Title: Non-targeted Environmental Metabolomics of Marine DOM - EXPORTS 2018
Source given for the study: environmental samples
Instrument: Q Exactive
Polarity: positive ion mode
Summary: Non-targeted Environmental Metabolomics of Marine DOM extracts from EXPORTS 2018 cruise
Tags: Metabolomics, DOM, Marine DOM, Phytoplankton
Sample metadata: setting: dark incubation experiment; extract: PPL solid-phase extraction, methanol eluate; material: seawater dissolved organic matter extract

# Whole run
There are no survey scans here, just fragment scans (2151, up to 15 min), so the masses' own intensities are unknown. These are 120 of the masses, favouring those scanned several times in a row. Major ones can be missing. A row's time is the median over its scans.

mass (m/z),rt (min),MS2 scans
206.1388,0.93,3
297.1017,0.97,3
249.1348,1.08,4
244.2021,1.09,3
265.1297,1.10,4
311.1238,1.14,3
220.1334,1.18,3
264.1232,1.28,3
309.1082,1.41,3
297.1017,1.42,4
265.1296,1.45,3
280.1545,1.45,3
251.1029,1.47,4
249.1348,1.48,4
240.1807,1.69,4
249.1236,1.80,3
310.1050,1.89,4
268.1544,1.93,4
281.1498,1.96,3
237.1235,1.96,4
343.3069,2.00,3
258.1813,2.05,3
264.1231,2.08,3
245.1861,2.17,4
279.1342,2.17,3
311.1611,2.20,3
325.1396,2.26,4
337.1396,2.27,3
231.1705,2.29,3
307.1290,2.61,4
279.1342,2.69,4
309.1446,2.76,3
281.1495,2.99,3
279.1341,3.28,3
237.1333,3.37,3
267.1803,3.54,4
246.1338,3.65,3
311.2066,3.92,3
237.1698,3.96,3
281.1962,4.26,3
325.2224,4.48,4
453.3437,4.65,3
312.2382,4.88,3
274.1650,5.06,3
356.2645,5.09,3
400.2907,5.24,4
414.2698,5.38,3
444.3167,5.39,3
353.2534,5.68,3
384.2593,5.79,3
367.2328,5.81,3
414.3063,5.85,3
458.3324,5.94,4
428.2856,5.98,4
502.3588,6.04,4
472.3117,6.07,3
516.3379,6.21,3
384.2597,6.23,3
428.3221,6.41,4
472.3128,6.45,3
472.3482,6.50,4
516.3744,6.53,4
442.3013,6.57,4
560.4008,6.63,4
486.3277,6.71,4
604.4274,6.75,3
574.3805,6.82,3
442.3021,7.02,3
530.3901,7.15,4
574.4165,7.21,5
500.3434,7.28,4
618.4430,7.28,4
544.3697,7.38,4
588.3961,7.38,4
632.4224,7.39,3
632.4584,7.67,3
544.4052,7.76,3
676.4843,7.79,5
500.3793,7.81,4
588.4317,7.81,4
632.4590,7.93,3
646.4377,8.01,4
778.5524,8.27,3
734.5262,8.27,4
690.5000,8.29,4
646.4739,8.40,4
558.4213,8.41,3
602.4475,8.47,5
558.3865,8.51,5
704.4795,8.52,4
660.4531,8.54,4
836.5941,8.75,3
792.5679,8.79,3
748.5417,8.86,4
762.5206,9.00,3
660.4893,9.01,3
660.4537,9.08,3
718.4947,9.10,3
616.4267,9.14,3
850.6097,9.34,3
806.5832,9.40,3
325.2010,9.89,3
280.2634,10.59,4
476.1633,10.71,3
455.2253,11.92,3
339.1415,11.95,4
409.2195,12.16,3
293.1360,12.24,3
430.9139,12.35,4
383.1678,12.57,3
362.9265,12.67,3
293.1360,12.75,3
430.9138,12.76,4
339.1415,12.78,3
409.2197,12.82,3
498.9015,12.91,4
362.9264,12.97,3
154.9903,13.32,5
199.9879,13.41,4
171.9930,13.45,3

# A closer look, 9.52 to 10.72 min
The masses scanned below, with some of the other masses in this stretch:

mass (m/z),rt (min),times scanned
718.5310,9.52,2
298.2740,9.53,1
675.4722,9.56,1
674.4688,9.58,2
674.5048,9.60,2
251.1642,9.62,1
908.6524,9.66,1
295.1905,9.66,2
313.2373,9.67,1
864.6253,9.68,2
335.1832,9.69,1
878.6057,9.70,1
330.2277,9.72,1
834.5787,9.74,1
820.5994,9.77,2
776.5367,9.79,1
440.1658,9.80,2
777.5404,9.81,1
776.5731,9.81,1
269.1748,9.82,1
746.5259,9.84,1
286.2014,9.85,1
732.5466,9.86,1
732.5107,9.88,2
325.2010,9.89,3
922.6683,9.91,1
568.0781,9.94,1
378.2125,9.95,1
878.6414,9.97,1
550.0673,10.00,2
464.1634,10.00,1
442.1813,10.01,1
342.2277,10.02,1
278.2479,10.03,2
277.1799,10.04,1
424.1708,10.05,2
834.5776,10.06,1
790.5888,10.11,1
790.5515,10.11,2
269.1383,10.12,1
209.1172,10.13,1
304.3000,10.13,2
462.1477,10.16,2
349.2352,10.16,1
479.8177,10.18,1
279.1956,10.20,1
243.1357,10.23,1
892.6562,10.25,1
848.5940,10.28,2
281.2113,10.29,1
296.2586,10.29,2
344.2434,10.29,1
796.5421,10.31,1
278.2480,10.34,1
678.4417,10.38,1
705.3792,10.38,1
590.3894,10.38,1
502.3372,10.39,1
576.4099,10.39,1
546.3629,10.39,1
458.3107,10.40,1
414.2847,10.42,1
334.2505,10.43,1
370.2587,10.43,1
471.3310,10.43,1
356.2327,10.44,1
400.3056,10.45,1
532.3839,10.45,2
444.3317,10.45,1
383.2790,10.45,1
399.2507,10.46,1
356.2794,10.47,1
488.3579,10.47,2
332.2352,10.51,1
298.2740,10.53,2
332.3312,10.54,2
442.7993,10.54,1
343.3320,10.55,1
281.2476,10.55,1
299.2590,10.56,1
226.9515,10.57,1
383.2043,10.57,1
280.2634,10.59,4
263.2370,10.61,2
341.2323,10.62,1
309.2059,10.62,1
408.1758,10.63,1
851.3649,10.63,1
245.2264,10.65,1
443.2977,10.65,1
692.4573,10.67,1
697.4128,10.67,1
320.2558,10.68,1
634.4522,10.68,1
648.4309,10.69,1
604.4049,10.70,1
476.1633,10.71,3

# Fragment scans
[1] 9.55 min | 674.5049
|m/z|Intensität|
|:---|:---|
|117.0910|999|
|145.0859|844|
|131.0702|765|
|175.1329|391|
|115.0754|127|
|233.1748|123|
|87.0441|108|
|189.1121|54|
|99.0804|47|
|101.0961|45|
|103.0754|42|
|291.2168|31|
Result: [M+NH4]+ of C33H68O12; best candidate, uncertain: PPG (11), CC(O)COC(C)COC(C)COC(C)COC(C)COC(C)COC(C)COC(C)COC(C)COC(C)COC(C)CO.
Ranked candidates for C33H68O12 [M+NH4]+: PPG (11), CC(O)COC(C)COC(C)COC(C)COC(C)COC(C)COC(C)COC(C)COC(C)COC(C)COC(C)CO: 69% | other: 31%
Annotated peaks: 233.1748 C12H25O4+ | 189.1121 C9H17O4+ | 175.1329 C9H19O3+ | 145.0859 C7H13O3+ | 131.0702 C6H11O3+ | 117.0910 C6H13O2+ | 115.0754 C6H11O2+ | 103.0754 C5H11O2+ | 101.0961 C6H13O+ | 99.0804 C6H11O+ | 87.0441 C4H7O2+

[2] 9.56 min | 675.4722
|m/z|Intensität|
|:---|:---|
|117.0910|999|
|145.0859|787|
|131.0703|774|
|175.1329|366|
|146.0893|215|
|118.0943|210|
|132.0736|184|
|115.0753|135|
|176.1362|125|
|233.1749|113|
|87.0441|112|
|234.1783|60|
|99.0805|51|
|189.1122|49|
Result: C32H68NO13+; most likely C32H64O13 as [M+NH4]+. No structure assigned. What was isolated is the M+1 isotope of that ion.

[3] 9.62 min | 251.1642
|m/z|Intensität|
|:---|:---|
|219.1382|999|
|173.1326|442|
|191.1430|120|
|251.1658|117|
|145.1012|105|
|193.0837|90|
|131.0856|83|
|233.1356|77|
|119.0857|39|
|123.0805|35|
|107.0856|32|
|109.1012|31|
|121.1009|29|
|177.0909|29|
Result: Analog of Methyl jasmonate (CCC=CCC1C(=O)CCC1CC(=O)OC); mass difference +26.0157, +C2H2. 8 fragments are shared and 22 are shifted. Likely C15H22O3, observed as [M+H]+. Treat the relationship as a lead only.
Annotated peaks: 251.1658 C15H23O3+ precursor | 219.1382 C14H19O2+ loss of CH4O | 191.1430 C13H19O+ loss of C2H4O2 | 177.0909 C11H13O2+ loss of C4H10O | 173.1326 C13H17+ loss of C2H6O3 | 145.1012 C11H13+ | 131.0856 C10H11+ | 123.0805 C8H11O+ | 121.1009 C9H13+ | 119.0857 C9H11+ | 109.1012 C8H13+ | 107.0856 C8H11+

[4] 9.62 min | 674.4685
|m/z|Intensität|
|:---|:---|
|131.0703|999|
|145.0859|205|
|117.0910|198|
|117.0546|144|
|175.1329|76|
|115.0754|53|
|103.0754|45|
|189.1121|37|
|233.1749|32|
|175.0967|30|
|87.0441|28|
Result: C32H68NO13+; most likely C32H64O13 as [M+NH4]+. No structure assigned.
Annotated peaks: 175.1329 C9H19O3+ | 145.0859 C7H13O3+ | 131.0703 C6H11O3+ | 117.0910 C6H13O2+ | 117.0546 C5H9O3+ | 115.0754 C6H11O2+ | 103.0754 C5H11O2+

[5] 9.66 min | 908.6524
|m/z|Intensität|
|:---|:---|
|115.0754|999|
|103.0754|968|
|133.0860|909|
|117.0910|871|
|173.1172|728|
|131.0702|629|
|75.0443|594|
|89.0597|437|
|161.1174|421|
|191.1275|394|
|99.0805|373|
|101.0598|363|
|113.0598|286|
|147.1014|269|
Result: By mass alone: 173.1172 C9H17O3+, 161.1174 C8H17O3+, 147.1014 C7H15O3+, 133.0860 C6H13O3+, 131.0702 C6H11O3+, 117.0910 C6H13O2+, 115.0754 C6H11O2+, 113.0598 C6H9O2+, 103.0754 C5H11O2+, 101.0598 C5H9O2+, 99.0805 C6H11O+, 89.0597 C4H9O2+, 75.0443 C3H7O2+. No formula scored well. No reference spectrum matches.

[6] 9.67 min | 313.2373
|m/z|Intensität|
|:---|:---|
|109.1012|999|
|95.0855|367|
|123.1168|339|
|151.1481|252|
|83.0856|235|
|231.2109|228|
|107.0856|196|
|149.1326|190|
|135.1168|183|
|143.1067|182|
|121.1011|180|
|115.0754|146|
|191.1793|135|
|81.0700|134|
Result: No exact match. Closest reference: Nephrosteranic acid, CCCCCCCCCCCC1OC(=O)C(C)C1C(=O)O ([M+H]+ 299.2217), shifted by +14.0157 (+CH2). (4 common, 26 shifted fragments) That gives C18H32O4 ([M+H]+). The link is tentative.
Annotated peaks: 231.2109 C17H27+ | 191.1793 C14H23+ | 151.1481 C11H19+ | 149.1326 C11H17+ | 135.1168 C10H15+ | 123.1168 C9H15+ | 121.1011 C9H13+ | 109.1012 C8H13+ | 107.0856 C8H11+ | 95.0855 C7H11+ | 83.0856 C6H11+ | 81.0700 C6H9+

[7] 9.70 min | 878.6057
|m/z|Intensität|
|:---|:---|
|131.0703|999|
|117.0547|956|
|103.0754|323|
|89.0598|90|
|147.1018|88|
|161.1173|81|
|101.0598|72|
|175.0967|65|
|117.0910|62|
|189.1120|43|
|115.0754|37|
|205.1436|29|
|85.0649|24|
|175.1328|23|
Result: Tentative composition C42H88NO17+. This spectrum alone may not be enough to confirm it.
Ranked candidates for C42H84O17 [M+NH4]+: CCCCCCCCCCCC(=O)OCCOCCOCCOCCOCCOCCOCCOCCOCCOCCOCCOCCOCCOCCOCCO: 47% | other: 53%
Annotated peaks: 189.1120 C9H17O4+ | 175.0967 C8H15O4+ | 161.1173 C8H17O3+ | 147.1018 C7H15O3+ | 131.0703 C6H11O3+ | 117.0910 C6H13O2+ | 117.0547 C5H9O3+ | 103.0754 C5H11O2+ | 101.0598 C5H9O2+ | 89.0598 C4H9O2+

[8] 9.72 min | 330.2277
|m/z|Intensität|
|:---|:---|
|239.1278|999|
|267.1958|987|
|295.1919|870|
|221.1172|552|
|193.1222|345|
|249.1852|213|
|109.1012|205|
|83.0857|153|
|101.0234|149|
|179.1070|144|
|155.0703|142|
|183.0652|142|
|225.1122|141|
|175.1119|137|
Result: C17H32NO5+; most likely C17H28O5 as [M+NH4]+. No structure assigned.

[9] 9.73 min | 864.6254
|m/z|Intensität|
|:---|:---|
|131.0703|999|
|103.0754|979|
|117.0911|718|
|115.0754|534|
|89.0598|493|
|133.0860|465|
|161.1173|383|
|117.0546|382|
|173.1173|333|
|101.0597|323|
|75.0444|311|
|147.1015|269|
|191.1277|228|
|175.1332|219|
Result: C42H90NO16+; most likely C42H86O16 as [M+NH4]+. No structure assigned.
Annotated peaks: 191.1277 C9H19O4+ | 175.1332 C9H19O3+ | 173.1173 C9H17O3+ | 161.1173 C8H17O3+ | 147.1015 C7H15O3+ | 133.0860 C6H13O3+ | 131.0703 C6H11O3+ | 117.0911 C6H13O2+ | 117.0546 C5H9O3+ | 115.0754 C6H11O2+ | 103.0754 C5H11O2+ | 101.0597 C5H9O2+ | 89.0598 C4H9O2+ | 75.0444 C3H7O2+

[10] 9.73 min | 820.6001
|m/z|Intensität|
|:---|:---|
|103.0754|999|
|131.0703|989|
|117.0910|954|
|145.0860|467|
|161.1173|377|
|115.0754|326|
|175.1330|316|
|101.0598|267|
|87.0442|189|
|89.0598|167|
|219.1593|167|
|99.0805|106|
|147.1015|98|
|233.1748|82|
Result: Tentative composition C40H86NO15+.
Ranked candidates for C40H82O15 [M+NH4]+: CC(CO)OCC(C)OCC(C)OCC(C)OCC(C)OCC(C)OCC(C)OCC(C)OCC(C)OCC(C)OCC(C)OCC(C)OCCOCCO (in silico): 10% | other: 90%
Annotated peaks: 233.1748 C12H25O4+ | 219.1593 C11H23O4+ | 175.1330 C9H19O3+ | 161.1173 C8H17O3+ | 147.1015 C7H15O3+ | 145.0860 C7H13O3+ | 131.0703 C6H11O3+ | 117.0910 C6H13O2+ | 115.0754 C6H11O2+ | 103.0754 C5H11O2+ | 101.0598 C5H9O2+ | 99.0805 C6H11O+ | 89.0598 C4H9O2+ | 87.0442 C4H7O2+

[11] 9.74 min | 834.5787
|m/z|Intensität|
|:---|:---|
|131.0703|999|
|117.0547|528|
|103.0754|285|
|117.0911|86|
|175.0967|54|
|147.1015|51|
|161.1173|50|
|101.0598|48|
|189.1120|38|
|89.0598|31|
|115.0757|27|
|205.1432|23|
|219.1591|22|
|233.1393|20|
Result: By mass alone: 147.1015 C7H15O3+, 131.0703 C6H11O3+, 117.0911 C6H13O2+, 117.0547 C5H9O3+, 103.0754 C5H11O2+. No formula scored well. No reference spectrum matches.

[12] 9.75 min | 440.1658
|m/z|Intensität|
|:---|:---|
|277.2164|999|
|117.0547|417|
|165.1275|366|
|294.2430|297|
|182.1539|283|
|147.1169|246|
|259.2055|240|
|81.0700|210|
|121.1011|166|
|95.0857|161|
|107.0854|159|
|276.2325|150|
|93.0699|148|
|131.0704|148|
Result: Tentative composition C22H31ClNO4S+.
Ranked candidates for C22H30ClNO4S [M+H]+: Cc1cc(Cl)ccc1S(=O)(=O)NCC1C2CCC(CC2)C1C=CCCCC(=O)O: 11% | other: 89%
Annotated peaks: 277.2164 C18H29O2+ | 276.2325 C18H30NO+ | 259.2055 C18H27O+ | 182.1539 C11H20NO+ | 165.1275 C11H17O+ | 147.1169 C11H15+ | 131.0704 C6H11O3+ | 121.1011 C9H13+ | 117.0547 C5H9O3+ | 107.0854 C8H11+ | 95.0857 C7H11+ | 93.0699 C7H9+ | 81.0700 C6H9+

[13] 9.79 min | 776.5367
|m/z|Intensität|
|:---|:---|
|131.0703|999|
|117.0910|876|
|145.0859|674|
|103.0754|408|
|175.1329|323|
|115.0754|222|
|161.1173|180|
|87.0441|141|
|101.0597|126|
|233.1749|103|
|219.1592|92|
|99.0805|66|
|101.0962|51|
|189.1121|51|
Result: By mass alone: 161.1173 C8H17O3+, 145.0859 C7H13O3+, 131.0703 C6H11O3+, 117.0910 C6H13O2+, 115.0754 C6H11O2+, 103.0754 C5H11O2+, 101.0962 C6H13O+, 101.0597 C5H9O2+, 99.0805 C6H11O+, 87.0441 C4H7O2+. No formula scored well. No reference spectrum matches.

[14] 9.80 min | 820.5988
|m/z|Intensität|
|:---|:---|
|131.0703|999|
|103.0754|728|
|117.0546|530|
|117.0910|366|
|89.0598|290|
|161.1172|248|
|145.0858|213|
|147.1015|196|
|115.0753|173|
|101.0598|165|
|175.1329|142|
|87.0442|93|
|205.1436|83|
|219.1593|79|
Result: Tentative composition C40H86NO15+.
Ranked candidates for C40H82O15 [M+NH4]+: CC(CO)OCC(C)OCC(C)OCC(C)OCC(C)OCC(C)OCC(C)OCC(C)OCC(C)OCC(C)OCC(C)OCC(C)OCCOCCO (in silico): 10% | other: 90%
Annotated peaks: 219.1593 C11H23O4+ | 205.1436 C10H21O4+ | 175.1329 C9H19O3+ | 161.1172 C8H17O3+ | 147.1015 C7H15O3+ | 145.0858 C7H13O3+ | 131.0703 C6H11O3+ | 117.0910 C6H13O2+ | 117.0546 C5H9O3+ | 115.0753 C6H11O2+ | 103.0754 C5H11O2+ | 101.0598 C5H9O2+ | 89.0598 C4H9O2+ | 87.0442 C4H7O2+

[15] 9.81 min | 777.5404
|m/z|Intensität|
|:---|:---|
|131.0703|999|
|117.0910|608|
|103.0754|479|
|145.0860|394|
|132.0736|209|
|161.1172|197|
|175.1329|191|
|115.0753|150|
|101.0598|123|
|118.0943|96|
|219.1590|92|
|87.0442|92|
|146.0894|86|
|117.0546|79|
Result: By mass alone: 161.1172 C8H17O3+, 145.0860 C7H13O3+, 131.0703 C6H11O3+, 117.0910 C6H13O2+, 117.0546 C5H9O3+, 115.0753 C6H11O2+, 103.0754 C5H11O2+, 101.0598 C5H9O2+, 87.0442 C4H7O2+. No formula scored well. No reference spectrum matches.

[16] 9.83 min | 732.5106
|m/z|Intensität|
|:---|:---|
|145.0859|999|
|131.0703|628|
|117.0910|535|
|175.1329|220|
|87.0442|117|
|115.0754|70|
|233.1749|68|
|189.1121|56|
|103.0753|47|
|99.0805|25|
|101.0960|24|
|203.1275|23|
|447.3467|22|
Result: Formula candidates: C35H74NO14+ 0.53. Top candidate: [M+NH4]+ of C35H70O14. Under C35H74NO14+: fragment formulas: 233.1749 C12H25O4+, 189.1121 C9H17O4+, 175.1329 C9H19O3+, 145.0859 C7H13O3+, 131.0703 C6H11O3+, 117.0910 C6H13O2+, 115.0754 C6H11O2+, 103.0753 C5H11O2+, 87.0442 C4H7O2+. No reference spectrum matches.

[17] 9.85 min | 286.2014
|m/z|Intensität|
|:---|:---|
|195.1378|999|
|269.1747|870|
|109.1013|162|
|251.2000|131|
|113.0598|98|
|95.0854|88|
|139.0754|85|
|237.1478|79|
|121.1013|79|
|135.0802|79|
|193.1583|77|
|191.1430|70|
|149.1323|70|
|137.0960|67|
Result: The ion is C15H28NO4+.
Annotated peaks: 269.1747 C15H25O4+ loss of NH3 | 237.1478 C14H21O3+ | 195.1378 C12H19O2+ loss of C3H9NO2 | 193.1583 C13H21O+ loss of C2H7NO3 | 191.1430 C13H19O+ | 149.1323 C11H17+ | 139.0754 C8H11O2+ | 137.0960 C9H13O+ | 135.0802 C9H11O+ | 121.1013 C9H13+ | 113.0598 C6H9O2+ | 109.1013 C8H13+ | 95.0854 C7H11+

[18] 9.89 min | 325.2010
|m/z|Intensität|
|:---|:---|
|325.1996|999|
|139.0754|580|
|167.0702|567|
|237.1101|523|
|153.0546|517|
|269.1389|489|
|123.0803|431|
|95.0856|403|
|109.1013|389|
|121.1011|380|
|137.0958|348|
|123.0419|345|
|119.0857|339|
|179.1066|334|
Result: C18H29O5+; most likely C18H28O5 as [M+H]+. No structure assigned.
Annotated peaks: 325.1996 C18H29O5+ precursor | 269.1389 C14H21O5+ loss of C4H8 | 179.1066 C11H15O2+ | 167.0702 C9H11O3+ | 153.0546 C8H9O3+ | 139.0754 C8H11O2+ | 137.0958 C9H13O+ | 123.0803 C8H11O+ | 121.1011 C9H13+ | 119.0857 C9H11+ | 109.1013 C8H13+ | 95.0856 C7H11+

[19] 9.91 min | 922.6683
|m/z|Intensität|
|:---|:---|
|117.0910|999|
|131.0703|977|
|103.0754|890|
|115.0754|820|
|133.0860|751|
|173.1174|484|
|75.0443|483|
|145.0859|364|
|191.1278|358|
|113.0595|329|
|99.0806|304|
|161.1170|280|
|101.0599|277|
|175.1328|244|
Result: By mass alone: 173.1174 C9H17O3+, 161.1170 C8H17O3+, 145.0859 C7H13O3+, 133.0860 C6H13O3+, 131.0703 C6H11O3+, 117.0910 C6H13O2+, 115.0754 C6H11O2+, 113.0595 C6H9O2+, 103.0754 C5H11O2+, 101.0599 C5H9O2+, 99.0806 C6H11O+, 75.0443 C3H7O2+. No formula scored well. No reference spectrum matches.

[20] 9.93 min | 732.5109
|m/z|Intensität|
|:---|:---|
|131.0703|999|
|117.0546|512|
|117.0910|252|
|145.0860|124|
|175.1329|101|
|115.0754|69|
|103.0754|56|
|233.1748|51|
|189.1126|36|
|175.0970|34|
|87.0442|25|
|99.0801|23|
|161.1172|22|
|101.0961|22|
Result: Formula candidates: C35H74NO14+ 0.56. Top candidate: [M+NH4]+ of C35H70O14. Under C35H74NO14+: assigned ions: 233.1748 C12H25O4+, 175.1329 C9H19O3+, 145.0860 C7H13O3+, 131.0703 C6H11O3+, 117.0910 C6H13O2+, 117.0546 C5H9O3+, 115.0754 C6H11O2+, 103.0754 C5H11O2+. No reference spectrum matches.

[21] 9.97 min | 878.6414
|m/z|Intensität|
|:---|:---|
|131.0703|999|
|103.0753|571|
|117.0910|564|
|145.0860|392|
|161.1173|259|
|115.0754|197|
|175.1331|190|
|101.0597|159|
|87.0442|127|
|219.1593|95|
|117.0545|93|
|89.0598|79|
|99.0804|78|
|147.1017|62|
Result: By mass alone: 161.1173 C8H17O3+, 147.1017 C7H15O3+, 145.0860 C7H13O3+, 131.0703 C6H11O3+, 117.0910 C6H13O2+, 117.0545 C5H9O3+, 115.0754 C6H11O2+, 103.0753 C5H11O2+, 101.0597 C5H9O2+, 99.0804 C6H11O+, 89.0598 C4H9O2+, 87.0442 C4H7O2+. No formula scored well. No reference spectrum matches.

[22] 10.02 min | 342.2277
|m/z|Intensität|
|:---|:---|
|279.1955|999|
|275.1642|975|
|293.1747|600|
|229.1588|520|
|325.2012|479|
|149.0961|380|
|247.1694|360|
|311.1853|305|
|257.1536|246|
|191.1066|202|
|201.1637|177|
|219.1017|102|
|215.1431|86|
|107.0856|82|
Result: C18H32NO5+; most likely C18H28O5 as [M+NH4]+. No structure assigned.
Annotated peaks: 325.2012 C18H29O5+ loss of NH3 | 311.1853 C17H27O5+ loss of CH5N | 293.1747 C17H25O4+ | 279.1955 C17H27O3+ loss of CH5NO2 | 275.1642 C17H23O3+ | 257.1536 C17H21O2+ | 247.1694 C16H23O2+ | 229.1588 C16H21O+ | 215.1431 C15H19O+ | 201.1637 C15H21+ | 149.0961 C10H13O+ | 107.0856 C8H11+

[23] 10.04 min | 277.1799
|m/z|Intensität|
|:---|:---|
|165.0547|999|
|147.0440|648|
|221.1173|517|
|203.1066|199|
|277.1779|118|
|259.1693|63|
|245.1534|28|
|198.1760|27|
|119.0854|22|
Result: The ion is C17H25O3+.
Annotated peaks: 277.1779 C17H25O3+ precursor | 259.1693 C17H23O2+ loss of H2O | 221.1173 C13H17O3+ loss of C4H8 | 203.1066 C13H15O2+ loss of C4H10O | 165.0547 C9H9O3+ | 147.0440 C9H7O2+

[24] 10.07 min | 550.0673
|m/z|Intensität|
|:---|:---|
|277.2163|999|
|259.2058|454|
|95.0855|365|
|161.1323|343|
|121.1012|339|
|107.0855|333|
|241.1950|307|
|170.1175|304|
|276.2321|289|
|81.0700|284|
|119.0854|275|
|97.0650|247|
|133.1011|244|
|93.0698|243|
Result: By mass alone: 170.1175 C9H16NO2+, 161.1323 C12H17+, 133.1011 C10H13+, 121.1012 C9H13+, 119.0854 C9H11+, 107.0855 C8H11+, 97.0650 C6H9O+, 95.0855 C7H11+, 93.0698 C7H9+, 81.0700 C6H9+. No formula scored well. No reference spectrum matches.

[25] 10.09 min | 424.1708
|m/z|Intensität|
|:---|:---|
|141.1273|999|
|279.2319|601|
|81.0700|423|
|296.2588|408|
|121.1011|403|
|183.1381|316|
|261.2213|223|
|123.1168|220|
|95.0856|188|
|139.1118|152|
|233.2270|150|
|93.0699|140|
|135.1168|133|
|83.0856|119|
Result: By mass alone: 141.1273 C9H17O+, 139.1118 C9H15O+, 135.1168 C10H15+, 123.1168 C9H15+, 121.1011 C9H13+, 95.0856 C7H11+, 93.0699 C7H9+, 83.0856 C6H11+, 81.0700 C6H9+. No formula scored well. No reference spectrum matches.

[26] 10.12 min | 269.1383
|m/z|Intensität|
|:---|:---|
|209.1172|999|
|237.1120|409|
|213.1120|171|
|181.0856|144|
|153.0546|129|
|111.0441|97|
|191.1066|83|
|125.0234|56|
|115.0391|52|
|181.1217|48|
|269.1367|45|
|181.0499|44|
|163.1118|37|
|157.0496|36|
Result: The ion is C14H21O5+.
Annotated peaks: 269.1367 C14H21O5+ precursor | 237.1120 C13H17O4+ loss of CH4O | 213.1120 C11H17O4+ loss of C3H4O | 209.1172 C12H17O3+ loss of C2H4O2 | 191.1066 C12H15O2+ loss of C2H6O3 | 181.1217 C11H17O2+ loss of C3H4O3 | 181.0856 C10H13O3+ loss of C4H8O2 | 181.0499 C9H9O4+ loss of C5H12O | 153.0546 C8H9O3+ | 125.0234 C6H5O3+ | 115.0391 C5H7O3+ | 111.0441 C6H7O2+

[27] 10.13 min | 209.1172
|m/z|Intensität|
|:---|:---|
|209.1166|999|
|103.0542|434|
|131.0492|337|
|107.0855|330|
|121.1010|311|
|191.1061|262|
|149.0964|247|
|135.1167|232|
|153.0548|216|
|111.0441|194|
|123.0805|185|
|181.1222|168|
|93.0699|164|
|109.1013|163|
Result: The ion is C12H17O3+.
Annotated peaks: 209.1166 C12H17O3+ precursor | 191.1061 C12H15O2+ loss of H2O | 181.1222 C11H17O2+ loss of CO | 153.0548 C8H9O3+ loss of C4H8 | 149.0964 C10H13O+ loss of C2H4O2 | 135.1167 C10H15+ loss of C2H2O3 | 131.0492 C9H7O+ | 123.0805 C8H11O+ loss of C4H6O2 | 121.1010 C9H13+ loss of C3H4O3 | 111.0441 C6H7O2+ loss of C6H10O | 109.1013 C8H13+ | 107.0855 C8H11+ | 103.0542 C8H7+ | 93.0699 C7H9+

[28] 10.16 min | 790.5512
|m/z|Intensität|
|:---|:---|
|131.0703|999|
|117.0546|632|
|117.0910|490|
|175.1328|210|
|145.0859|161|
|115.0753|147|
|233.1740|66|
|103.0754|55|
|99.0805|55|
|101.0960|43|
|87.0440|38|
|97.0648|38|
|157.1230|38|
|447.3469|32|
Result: Tentative composition C38H80NO15+. This spectrum alone may not be enough to confirm it.
Annotated peaks: 233.1740 C12H25O4+ | 175.1328 C9H19O3+ | 145.0859 C7H13O3+ | 131.0703 C6H11O3+ | 117.0910 C6H13O2+ | 117.0546 C5H9O3+ | 115.0753 C6H11O2+ | 103.0754 C5H11O2+ | 101.0960 C6H13O+ | 99.0805 C6H11O+

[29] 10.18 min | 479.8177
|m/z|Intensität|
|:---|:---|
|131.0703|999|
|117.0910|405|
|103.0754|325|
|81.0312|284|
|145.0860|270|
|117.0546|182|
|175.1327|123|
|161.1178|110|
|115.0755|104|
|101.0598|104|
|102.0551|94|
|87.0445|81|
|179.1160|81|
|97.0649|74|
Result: By mass alone: 145.0860 C7H13O3+, 131.0703 C6H11O3+, 117.0910 C6H13O2+, 117.0546 C5H9O3+, 115.0755 C6H11O2+, 103.0754 C5H11O2+, 102.0551 C4H8NO2+, 101.0598 C5H9O2+, 97.0649 C6H9O+, 87.0445 C4H7O2+. No formula scored well. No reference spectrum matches.

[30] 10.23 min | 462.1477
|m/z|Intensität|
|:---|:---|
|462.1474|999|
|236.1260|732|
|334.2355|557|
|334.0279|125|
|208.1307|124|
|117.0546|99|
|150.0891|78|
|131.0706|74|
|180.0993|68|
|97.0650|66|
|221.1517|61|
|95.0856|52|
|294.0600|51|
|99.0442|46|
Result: By mass alone: 131.0706 C6H11O3+, 117.0546 C5H9O3+, 99.0442 C5H7O2+, 97.0650 C6H9O+, 95.0856 C7H11+. No formula scored well. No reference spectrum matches.

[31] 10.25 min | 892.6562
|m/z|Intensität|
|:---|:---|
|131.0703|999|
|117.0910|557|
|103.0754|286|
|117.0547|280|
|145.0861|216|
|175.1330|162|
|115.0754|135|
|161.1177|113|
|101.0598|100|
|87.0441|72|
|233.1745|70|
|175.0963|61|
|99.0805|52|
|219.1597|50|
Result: By mass alone: 161.1177 C8H17O3+, 145.0861 C7H13O3+, 131.0703 C6H11O3+, 117.0910 C6H13O2+, 117.0547 C5H9O3+, 115.0754 C6H11O2+, 103.0754 C5H11O2+, 101.0598 C5H9O2+, 99.0805 C6H11O+, 87.0441 C4H7O2+. No formula scored well. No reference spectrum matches.

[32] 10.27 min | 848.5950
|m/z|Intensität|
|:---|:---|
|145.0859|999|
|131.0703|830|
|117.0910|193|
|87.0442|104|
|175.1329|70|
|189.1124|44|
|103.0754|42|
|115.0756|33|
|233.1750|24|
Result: By mass alone: 145.0859 C7H13O3+, 131.0703 C6H11O3+, 117.0910 C6H13O2+, 87.0442 C4H7O2+. No formula scored well. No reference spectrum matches.

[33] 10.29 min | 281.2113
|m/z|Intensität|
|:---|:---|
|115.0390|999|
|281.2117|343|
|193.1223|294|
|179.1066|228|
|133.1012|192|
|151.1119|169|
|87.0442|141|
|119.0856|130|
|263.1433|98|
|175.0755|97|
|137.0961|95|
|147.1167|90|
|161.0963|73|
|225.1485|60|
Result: The ion is C17H29O3+.
Annotated peaks: 281.2117 C17H29O3+ precursor | 225.1485 C13H21O3+ loss of C4H8 | 193.1223 C12H17O2+ loss of C5H12O | 179.1066 C11H15O2+ | 151.1119 C10H15O+ | 147.1167 C11H15+ | 137.0961 C9H13O+ | 133.1012 C10H13+ | 119.0856 C9H11+ | 115.0390 C5H7O3+ | 87.0442 C4H7O2+

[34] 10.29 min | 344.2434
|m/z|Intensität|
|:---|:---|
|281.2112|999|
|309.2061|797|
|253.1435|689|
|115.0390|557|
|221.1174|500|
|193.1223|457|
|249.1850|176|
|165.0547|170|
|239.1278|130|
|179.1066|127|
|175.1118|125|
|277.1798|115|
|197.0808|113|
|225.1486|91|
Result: C18H34NO5+; most likely C18H30O5 as [M+NH4]+. No structure assigned.
Annotated peaks: 309.2061 C18H29O4+ loss of H2O + NH3 | 281.2112 C17H29O3+ loss of CH5NO2 | 277.1798 C17H25O3+ | 249.1850 C16H25O2+ | 225.1486 C13H21O3+ | 179.1066 C11H15O2+ | 175.1118 C12H15O+ | 165.0547 C9H9O3+ | 115.0390 C5H7O3+

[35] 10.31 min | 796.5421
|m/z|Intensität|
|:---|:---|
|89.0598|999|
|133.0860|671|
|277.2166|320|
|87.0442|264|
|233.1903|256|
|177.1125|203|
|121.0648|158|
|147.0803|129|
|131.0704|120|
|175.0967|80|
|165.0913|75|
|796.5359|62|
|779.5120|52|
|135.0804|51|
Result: C40H78NO14+; most likely C40H74O14 as [M+NH4]+. No structure assigned. Class: Benzene and substituted derivatives.
Ranked candidates for C40H74O14 [M+NH4]+: Triton X-100.13, CC(C)(C)CC(C)(C)c1ccc(OCCOCCOCCOCCOCCOCCOCCOCCOCCOCCOCCOCCOCCO)cc1: 48% | CCCCCCCCc1ccc(OCCOCCOCCOCCOCCOCCOCCOCCOCCOCCOCCOCCOCCO)cc1: 15% | other: 37%
Annotated peaks: 796.5359 C40H78NO14+ precursor | 277.2166 C18H29O2+ | 233.1903 C16H25O+ | 177.1125 C8H17O4+ | 175.0967 C8H15O4+ | 165.0913 C10H13O2+ | 147.0803 C10H11O+ | 135.0804 C9H11O+ | 133.0860 C6H13O3+ | 131.0704 C6H11O3+ | 121.0648 C8H9O+ | 89.0598 C4H9O2+ | 87.0442 C4H7O2+

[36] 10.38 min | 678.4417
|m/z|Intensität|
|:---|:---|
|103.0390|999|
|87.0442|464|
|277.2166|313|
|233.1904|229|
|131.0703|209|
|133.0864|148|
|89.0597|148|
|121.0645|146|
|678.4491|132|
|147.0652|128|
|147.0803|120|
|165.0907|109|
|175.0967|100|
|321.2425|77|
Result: C34H64NO12+; most likely C34H60O12 as [M+NH4]+. No structure assigned.
Ranked candidates for C34H60O12 [M+NH4]+: CC(C)(C)CC(C)(C)c1ccc(OCCOCCOCCOCCOCCOCCOCCOCCOCCOCC(=O)O)cc1 (in silico): 13% | CCCCCCCCc1ccc(OCCOCCOCCOCCOCCOCCOCCOCCOCCOCC(=O)O)cc1: 9% | other: 78%
Annotated peaks: 678.4491 C34H64NO12+ precursor | 321.2425 C20H33O3+ | 277.2166 C18H29O2+ | 233.1904 C16H25O+ | 175.0967 C8H15O4+ | 165.0907 C10H13O2+ | 147.0803 C10H11O+ | 147.0652 C6H11O4+ | 133.0864 C6H13O3+ | 131.0703 C6H11O3+ | 121.0645 C8H9O+ | 103.0390 C4H7O3+ | 89.0597 C4H9O2+ | 87.0442 C4H7O2+

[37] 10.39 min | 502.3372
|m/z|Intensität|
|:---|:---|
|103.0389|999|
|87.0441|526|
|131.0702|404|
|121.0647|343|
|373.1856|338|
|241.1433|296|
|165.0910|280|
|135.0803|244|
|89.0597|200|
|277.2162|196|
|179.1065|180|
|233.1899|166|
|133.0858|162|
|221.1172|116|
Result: The ion is C26H48NO8+.
Annotated peaks: 373.1856 C18H29O8+ | 277.2162 C18H29O2+ | 241.1433 C13H21O4+ | 233.1899 C16H25O+ | 221.1172 C13H17O3+ | 179.1065 C11H15O2+ | 165.0910 C10H13O2+ | 135.0803 C9H11O+ | 133.0858 C6H13O3+ | 131.0702 C6H11O3+ | 121.0647 C8H9O+ | 103.0389 C4H7O3+ | 89.0597 C4H9O2+ | 87.0441 C4H7O2+

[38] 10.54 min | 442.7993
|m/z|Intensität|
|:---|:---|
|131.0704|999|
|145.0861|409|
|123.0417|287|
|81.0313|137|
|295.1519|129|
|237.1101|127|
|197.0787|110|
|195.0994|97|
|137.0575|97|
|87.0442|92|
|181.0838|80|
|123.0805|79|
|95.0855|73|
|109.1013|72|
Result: By mass alone: 145.0861 C7H13O3+, 131.0704 C6H11O3+, 123.0805 C8H11O+, 109.1013 C8H13+, 95.0855 C7H11+, 87.0442 C4H7O2+. No formula scored well. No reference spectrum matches.

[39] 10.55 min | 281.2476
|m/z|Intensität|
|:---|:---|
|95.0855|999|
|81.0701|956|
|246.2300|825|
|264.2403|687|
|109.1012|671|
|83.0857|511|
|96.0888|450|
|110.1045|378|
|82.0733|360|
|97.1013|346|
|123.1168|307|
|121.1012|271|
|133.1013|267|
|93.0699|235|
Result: The ion is C18H33O2+.
Annotated peaks: 133.1013 C10H13+ | 123.1168 C9H15+ | 121.1012 C9H13+ | 109.1012 C8H13+ | 97.1013 C7H13+ | 95.0855 C7H11+ | 93.0699 C7H9+ | 83.0857 C6H11+ | 81.0701 C6H9+

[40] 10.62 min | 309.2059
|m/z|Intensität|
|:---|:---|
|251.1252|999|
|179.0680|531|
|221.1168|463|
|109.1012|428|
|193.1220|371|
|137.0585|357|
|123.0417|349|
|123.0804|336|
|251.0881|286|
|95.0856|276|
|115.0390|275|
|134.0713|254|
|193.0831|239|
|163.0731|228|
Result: The ion is C18H29O4+. A better scan would help confirm this.

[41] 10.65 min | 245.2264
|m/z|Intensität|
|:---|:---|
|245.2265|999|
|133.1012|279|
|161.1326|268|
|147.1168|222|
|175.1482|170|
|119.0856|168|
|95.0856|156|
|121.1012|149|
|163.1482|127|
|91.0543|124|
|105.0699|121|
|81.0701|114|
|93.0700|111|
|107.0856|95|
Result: The ion is C18H29+.
Annotated peaks: 245.2265 C18H29+ precursor | 175.1482 C13H19+ loss of C5H10 | 163.1482 C12H19+ loss of C6H10 | 161.1326 C12H17+ loss of C6H12 | 147.1168 C11H15+ loss of C7H14 | 133.1012 C10H13+ | 121.1012 C9H13+ | 119.0856 C9H11+ | 107.0856 C8H11+ | 105.0699 C8H9+ | 95.0856 C7H11+ | 93.0700 C7H9+ | 91.0543 C7H7+ | 81.0701 C6H9+

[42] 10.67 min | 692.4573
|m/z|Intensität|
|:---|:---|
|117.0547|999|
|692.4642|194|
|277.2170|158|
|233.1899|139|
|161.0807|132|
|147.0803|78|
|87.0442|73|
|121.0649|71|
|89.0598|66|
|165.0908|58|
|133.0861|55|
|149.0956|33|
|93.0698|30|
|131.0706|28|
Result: C35H66NO12+; most likely C35H62O12 as [M+NH4]+. No structure assigned.
Ranked candidates for C35H62O12 [M+NH4]+: COC(=O)COCCOCCOCCOCCOCCOCCOCCOCCOCCOc1ccc(C(C)(C)CC(C)(C)C)cc1 (in silico): 20% | CCCCCCCCc1ccc(OCCOCCOCCOCCOCCOCCOCCOCCOCCOCC(=O)OC)cc1: 6% | other: 74%
Annotated peaks: 692.4642 C35H66NO12+ precursor | 277.2170 C18H29O2+ | 233.1899 C16H25O+ | 165.0908 C10H13O2+ | 161.0807 C7H13O4+ | 147.0803 C10H11O+ | 133.0861 C6H13O3+ | 121.0649 C8H9O+ | 117.0547 C5H9O3+ | 89.0598 C4H9O2+ | 87.0442 C4H7O2+

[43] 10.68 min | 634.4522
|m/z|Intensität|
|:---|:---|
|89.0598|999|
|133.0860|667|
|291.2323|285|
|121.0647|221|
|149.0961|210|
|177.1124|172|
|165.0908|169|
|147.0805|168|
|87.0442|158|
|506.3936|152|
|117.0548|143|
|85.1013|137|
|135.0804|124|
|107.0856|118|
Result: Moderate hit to Nonoxynol-9, CCCCCCCCCc1ccc(OCCOCCOCCOCCOCCOCCOCCOCCOCCO)cc1; C33H60O10 as [M+NH4]+. The formula is firmer than the structure.
Annotated peaks: 291.2323 C19H31O2+ | 177.1124 C8H17O4+ | 165.0908 C10H13O2+ | 149.0961 C10H13O+ | 147.0805 C10H11O+ | 135.0804 C9H11O+ | 133.0860 C6H13O3+ | 121.0647 C8H9O+ | 89.0598 C4H9O2+ | 87.0442 C4H7O2+ | 85.1013 C6H13+

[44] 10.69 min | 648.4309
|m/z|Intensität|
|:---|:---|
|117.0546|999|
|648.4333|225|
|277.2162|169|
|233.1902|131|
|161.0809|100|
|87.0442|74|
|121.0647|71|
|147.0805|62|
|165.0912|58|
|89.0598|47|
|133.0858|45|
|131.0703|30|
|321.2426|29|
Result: C33H62NO11+; most likely C33H58O11 as [M+NH4]+. No structure assigned.
Ranked candidates for C33H58O11 [M+NH4]+: COC(=O)COCCOCCOCCOCCOCCOCCOCCOCCOc1ccc(C(C)(C)CC(C)(C)C)cc1 (in silico): 19% | CCCCCCCCc1ccc(OCCOCCOCCOCCOCCOCCOCCOCCOCC(=O)OC)cc1: 4% | other: 77%
Annotated peaks: 648.4333 C33H62NO11+ precursor | 277.2162 C18H29O2+ | 233.1902 C16H25O+ | 165.0912 C10H13O2+ | 161.0809 C7H13O4+ | 147.0805 C10H11O+ | 133.0858 C6H13O3+ | 121.0647 C8H9O+ | 117.0546 C5H9O3+ | 89.0598 C4H9O2+ | 87.0442 C4H7O2+

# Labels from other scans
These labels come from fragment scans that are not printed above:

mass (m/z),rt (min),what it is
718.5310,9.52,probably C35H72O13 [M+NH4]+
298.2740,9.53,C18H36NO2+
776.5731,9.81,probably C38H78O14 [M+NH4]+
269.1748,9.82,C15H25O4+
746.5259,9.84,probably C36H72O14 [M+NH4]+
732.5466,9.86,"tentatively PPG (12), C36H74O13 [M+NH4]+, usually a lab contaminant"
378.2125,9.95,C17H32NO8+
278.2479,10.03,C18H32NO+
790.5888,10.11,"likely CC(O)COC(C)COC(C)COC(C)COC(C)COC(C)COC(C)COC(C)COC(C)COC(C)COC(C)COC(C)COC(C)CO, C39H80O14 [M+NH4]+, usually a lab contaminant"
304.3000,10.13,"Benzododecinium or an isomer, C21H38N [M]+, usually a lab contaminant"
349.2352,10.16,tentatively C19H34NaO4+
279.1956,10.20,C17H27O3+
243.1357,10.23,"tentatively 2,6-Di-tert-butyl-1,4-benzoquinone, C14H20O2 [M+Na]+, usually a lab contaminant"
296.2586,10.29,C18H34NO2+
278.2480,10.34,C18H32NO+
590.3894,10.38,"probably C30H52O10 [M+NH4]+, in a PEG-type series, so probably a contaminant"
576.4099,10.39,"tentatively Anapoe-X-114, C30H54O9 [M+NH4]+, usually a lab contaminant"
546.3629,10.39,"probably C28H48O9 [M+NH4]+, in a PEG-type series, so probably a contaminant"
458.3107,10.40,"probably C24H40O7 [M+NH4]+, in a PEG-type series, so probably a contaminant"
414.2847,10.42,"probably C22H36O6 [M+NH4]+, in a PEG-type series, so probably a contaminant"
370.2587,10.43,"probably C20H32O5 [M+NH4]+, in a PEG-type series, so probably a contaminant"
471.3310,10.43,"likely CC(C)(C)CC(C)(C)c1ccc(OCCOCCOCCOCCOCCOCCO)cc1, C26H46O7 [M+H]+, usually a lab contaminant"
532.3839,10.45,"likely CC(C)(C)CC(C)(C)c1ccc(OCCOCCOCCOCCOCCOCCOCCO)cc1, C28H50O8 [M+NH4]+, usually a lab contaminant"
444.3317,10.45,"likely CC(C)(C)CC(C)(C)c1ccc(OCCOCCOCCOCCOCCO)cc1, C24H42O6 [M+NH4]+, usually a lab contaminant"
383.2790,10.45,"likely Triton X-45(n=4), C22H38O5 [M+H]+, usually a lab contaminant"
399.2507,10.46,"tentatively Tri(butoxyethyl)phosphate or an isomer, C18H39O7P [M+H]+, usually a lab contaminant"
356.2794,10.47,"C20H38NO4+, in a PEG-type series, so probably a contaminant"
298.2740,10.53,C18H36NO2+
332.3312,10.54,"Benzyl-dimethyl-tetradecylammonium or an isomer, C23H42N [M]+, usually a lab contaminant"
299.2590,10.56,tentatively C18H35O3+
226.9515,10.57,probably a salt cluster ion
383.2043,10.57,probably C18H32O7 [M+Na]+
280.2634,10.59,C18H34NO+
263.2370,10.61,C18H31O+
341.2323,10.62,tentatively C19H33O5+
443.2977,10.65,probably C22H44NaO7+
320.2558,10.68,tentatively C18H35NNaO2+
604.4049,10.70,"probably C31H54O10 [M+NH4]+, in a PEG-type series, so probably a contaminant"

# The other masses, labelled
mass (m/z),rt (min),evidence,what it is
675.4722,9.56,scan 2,perhaps an isotope peak of C32H68NO13+
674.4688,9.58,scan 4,probably C32H64O13 [M+NH4]+
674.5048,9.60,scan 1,"tentatively PPG (11), C33H68O12 [M+NH4]+, usually a lab contaminant"
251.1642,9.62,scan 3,probably C15H22O3 [M+H]+
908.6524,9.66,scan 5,unassigned
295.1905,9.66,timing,probably [M+H-H2O]+ of the molecule that gives 330.2277 (C17H28O5)
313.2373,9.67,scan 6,probably C18H32O4 [M+H]+
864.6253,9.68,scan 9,probably C42H86O16 [M+NH4]+
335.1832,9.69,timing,probably [M+Na]+ of the molecule that gives 330.2277 (C17H28O5)
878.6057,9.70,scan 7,tentatively C42H88NO17+
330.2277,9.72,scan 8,probably C17H28O5 [M+NH4]+
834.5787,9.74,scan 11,unassigned
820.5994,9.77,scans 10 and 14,tentatively C40H86NO15+
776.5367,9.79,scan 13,unassigned
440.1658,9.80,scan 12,tentatively C22H31ClNO4S+
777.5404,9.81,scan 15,unassigned
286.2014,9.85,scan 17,C15H28NO4+
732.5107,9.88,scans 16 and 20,unassigned
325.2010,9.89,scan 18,probably C18H28O5 [M+H]+
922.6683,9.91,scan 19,unassigned
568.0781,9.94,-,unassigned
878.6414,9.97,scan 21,unassigned
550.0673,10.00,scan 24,unassigned
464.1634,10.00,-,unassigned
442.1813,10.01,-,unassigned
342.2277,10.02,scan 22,probably C18H28O5 [M+NH4]+
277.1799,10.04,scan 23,C17H25O3+
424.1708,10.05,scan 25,unassigned
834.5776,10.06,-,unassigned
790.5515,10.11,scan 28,tentatively C38H80NO15+
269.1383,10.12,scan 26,C14H21O5+
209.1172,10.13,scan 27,C12H17O3+
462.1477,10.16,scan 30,unassigned
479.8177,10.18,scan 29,unassigned
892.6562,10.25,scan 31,unassigned
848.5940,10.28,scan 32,unassigned
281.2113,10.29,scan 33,C17H29O3+
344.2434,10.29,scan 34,probably C18H30O5 [M+NH4]+
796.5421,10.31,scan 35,probably C40H74O14 [M+NH4]+
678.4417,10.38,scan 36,probably C34H60O12 [M+NH4]+
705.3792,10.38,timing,probably [M+2Na-H]+ of the molecule that gives 678.4417 (C34H60O12)
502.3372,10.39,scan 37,"C26H48NO8+, in a PEG-type series, so probably a contaminant"
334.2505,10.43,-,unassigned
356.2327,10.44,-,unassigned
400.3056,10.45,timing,"probably [M+NH4]+ of the molecule that gives 383.2790 (likely Triton X-45(n=4)), usually a lab contaminant"
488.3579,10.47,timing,"probably [M+NH4]+ of the molecule that gives 471.3310 (C26H46O7), usually a lab contaminant"
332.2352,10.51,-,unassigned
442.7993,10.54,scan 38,unassigned
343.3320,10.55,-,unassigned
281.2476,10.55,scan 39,C18H33O2+
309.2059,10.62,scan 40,probably C18H29O4+
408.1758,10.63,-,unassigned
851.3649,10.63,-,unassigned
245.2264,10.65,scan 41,C18H29+
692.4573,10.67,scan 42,"probably C35H62O12 [M+NH4]+, in a PEG-type series, so probably a contaminant"
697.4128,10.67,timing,"probably [M+Na]+ of the molecule that gives 692.4573 (C35H62O12), in a PEG-type series, so probably a contaminant"
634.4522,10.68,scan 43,"tentatively Nonoxynol-9 or an isomer, C33H60O10 [M+NH4]+, usually a lab contaminant"
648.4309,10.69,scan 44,"probably C33H58O11 [M+NH4]+, in a PEG-type series, so probably a contaminant"
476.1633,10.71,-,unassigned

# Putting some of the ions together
- At 9.72 min, 3 masses probably come from one molecule, C17H28O5: 330.2277 [M+NH4]+, 335.1832 [M+Na]+ and 295.1905 [M+H-H2O]+.
- At 10.38 min, 2 masses probably come from one molecule, C34H60O12: 678.4417 [M+NH4]+ and 705.3792 [M+2Na-H]+.
- At 10.43 min, 2 masses probably come from one molecule, likely CC(C)(C)CC(C)(C)c1ccc(OCCOCCOCCOCCOCCOCCO)cc1 (C26H46O7), usually a lab contaminant: 471.3310 [M+H]+ and 488.3579 [M+NH4]+.
- At 10.45 min, 2 masses probably come from one molecule, likely Triton X-45(n=4) (C22H38O5), usually a lab contaminant: 383.2790 [M+H]+ and 400.3056 [M+NH4]+.
- At 10.67 min, 2 masses probably come from one molecule, C35H62O12, in a PEG-type series, so probably a contaminant: 692.4573 [M+NH4]+ and 697.4128 [M+Na]+.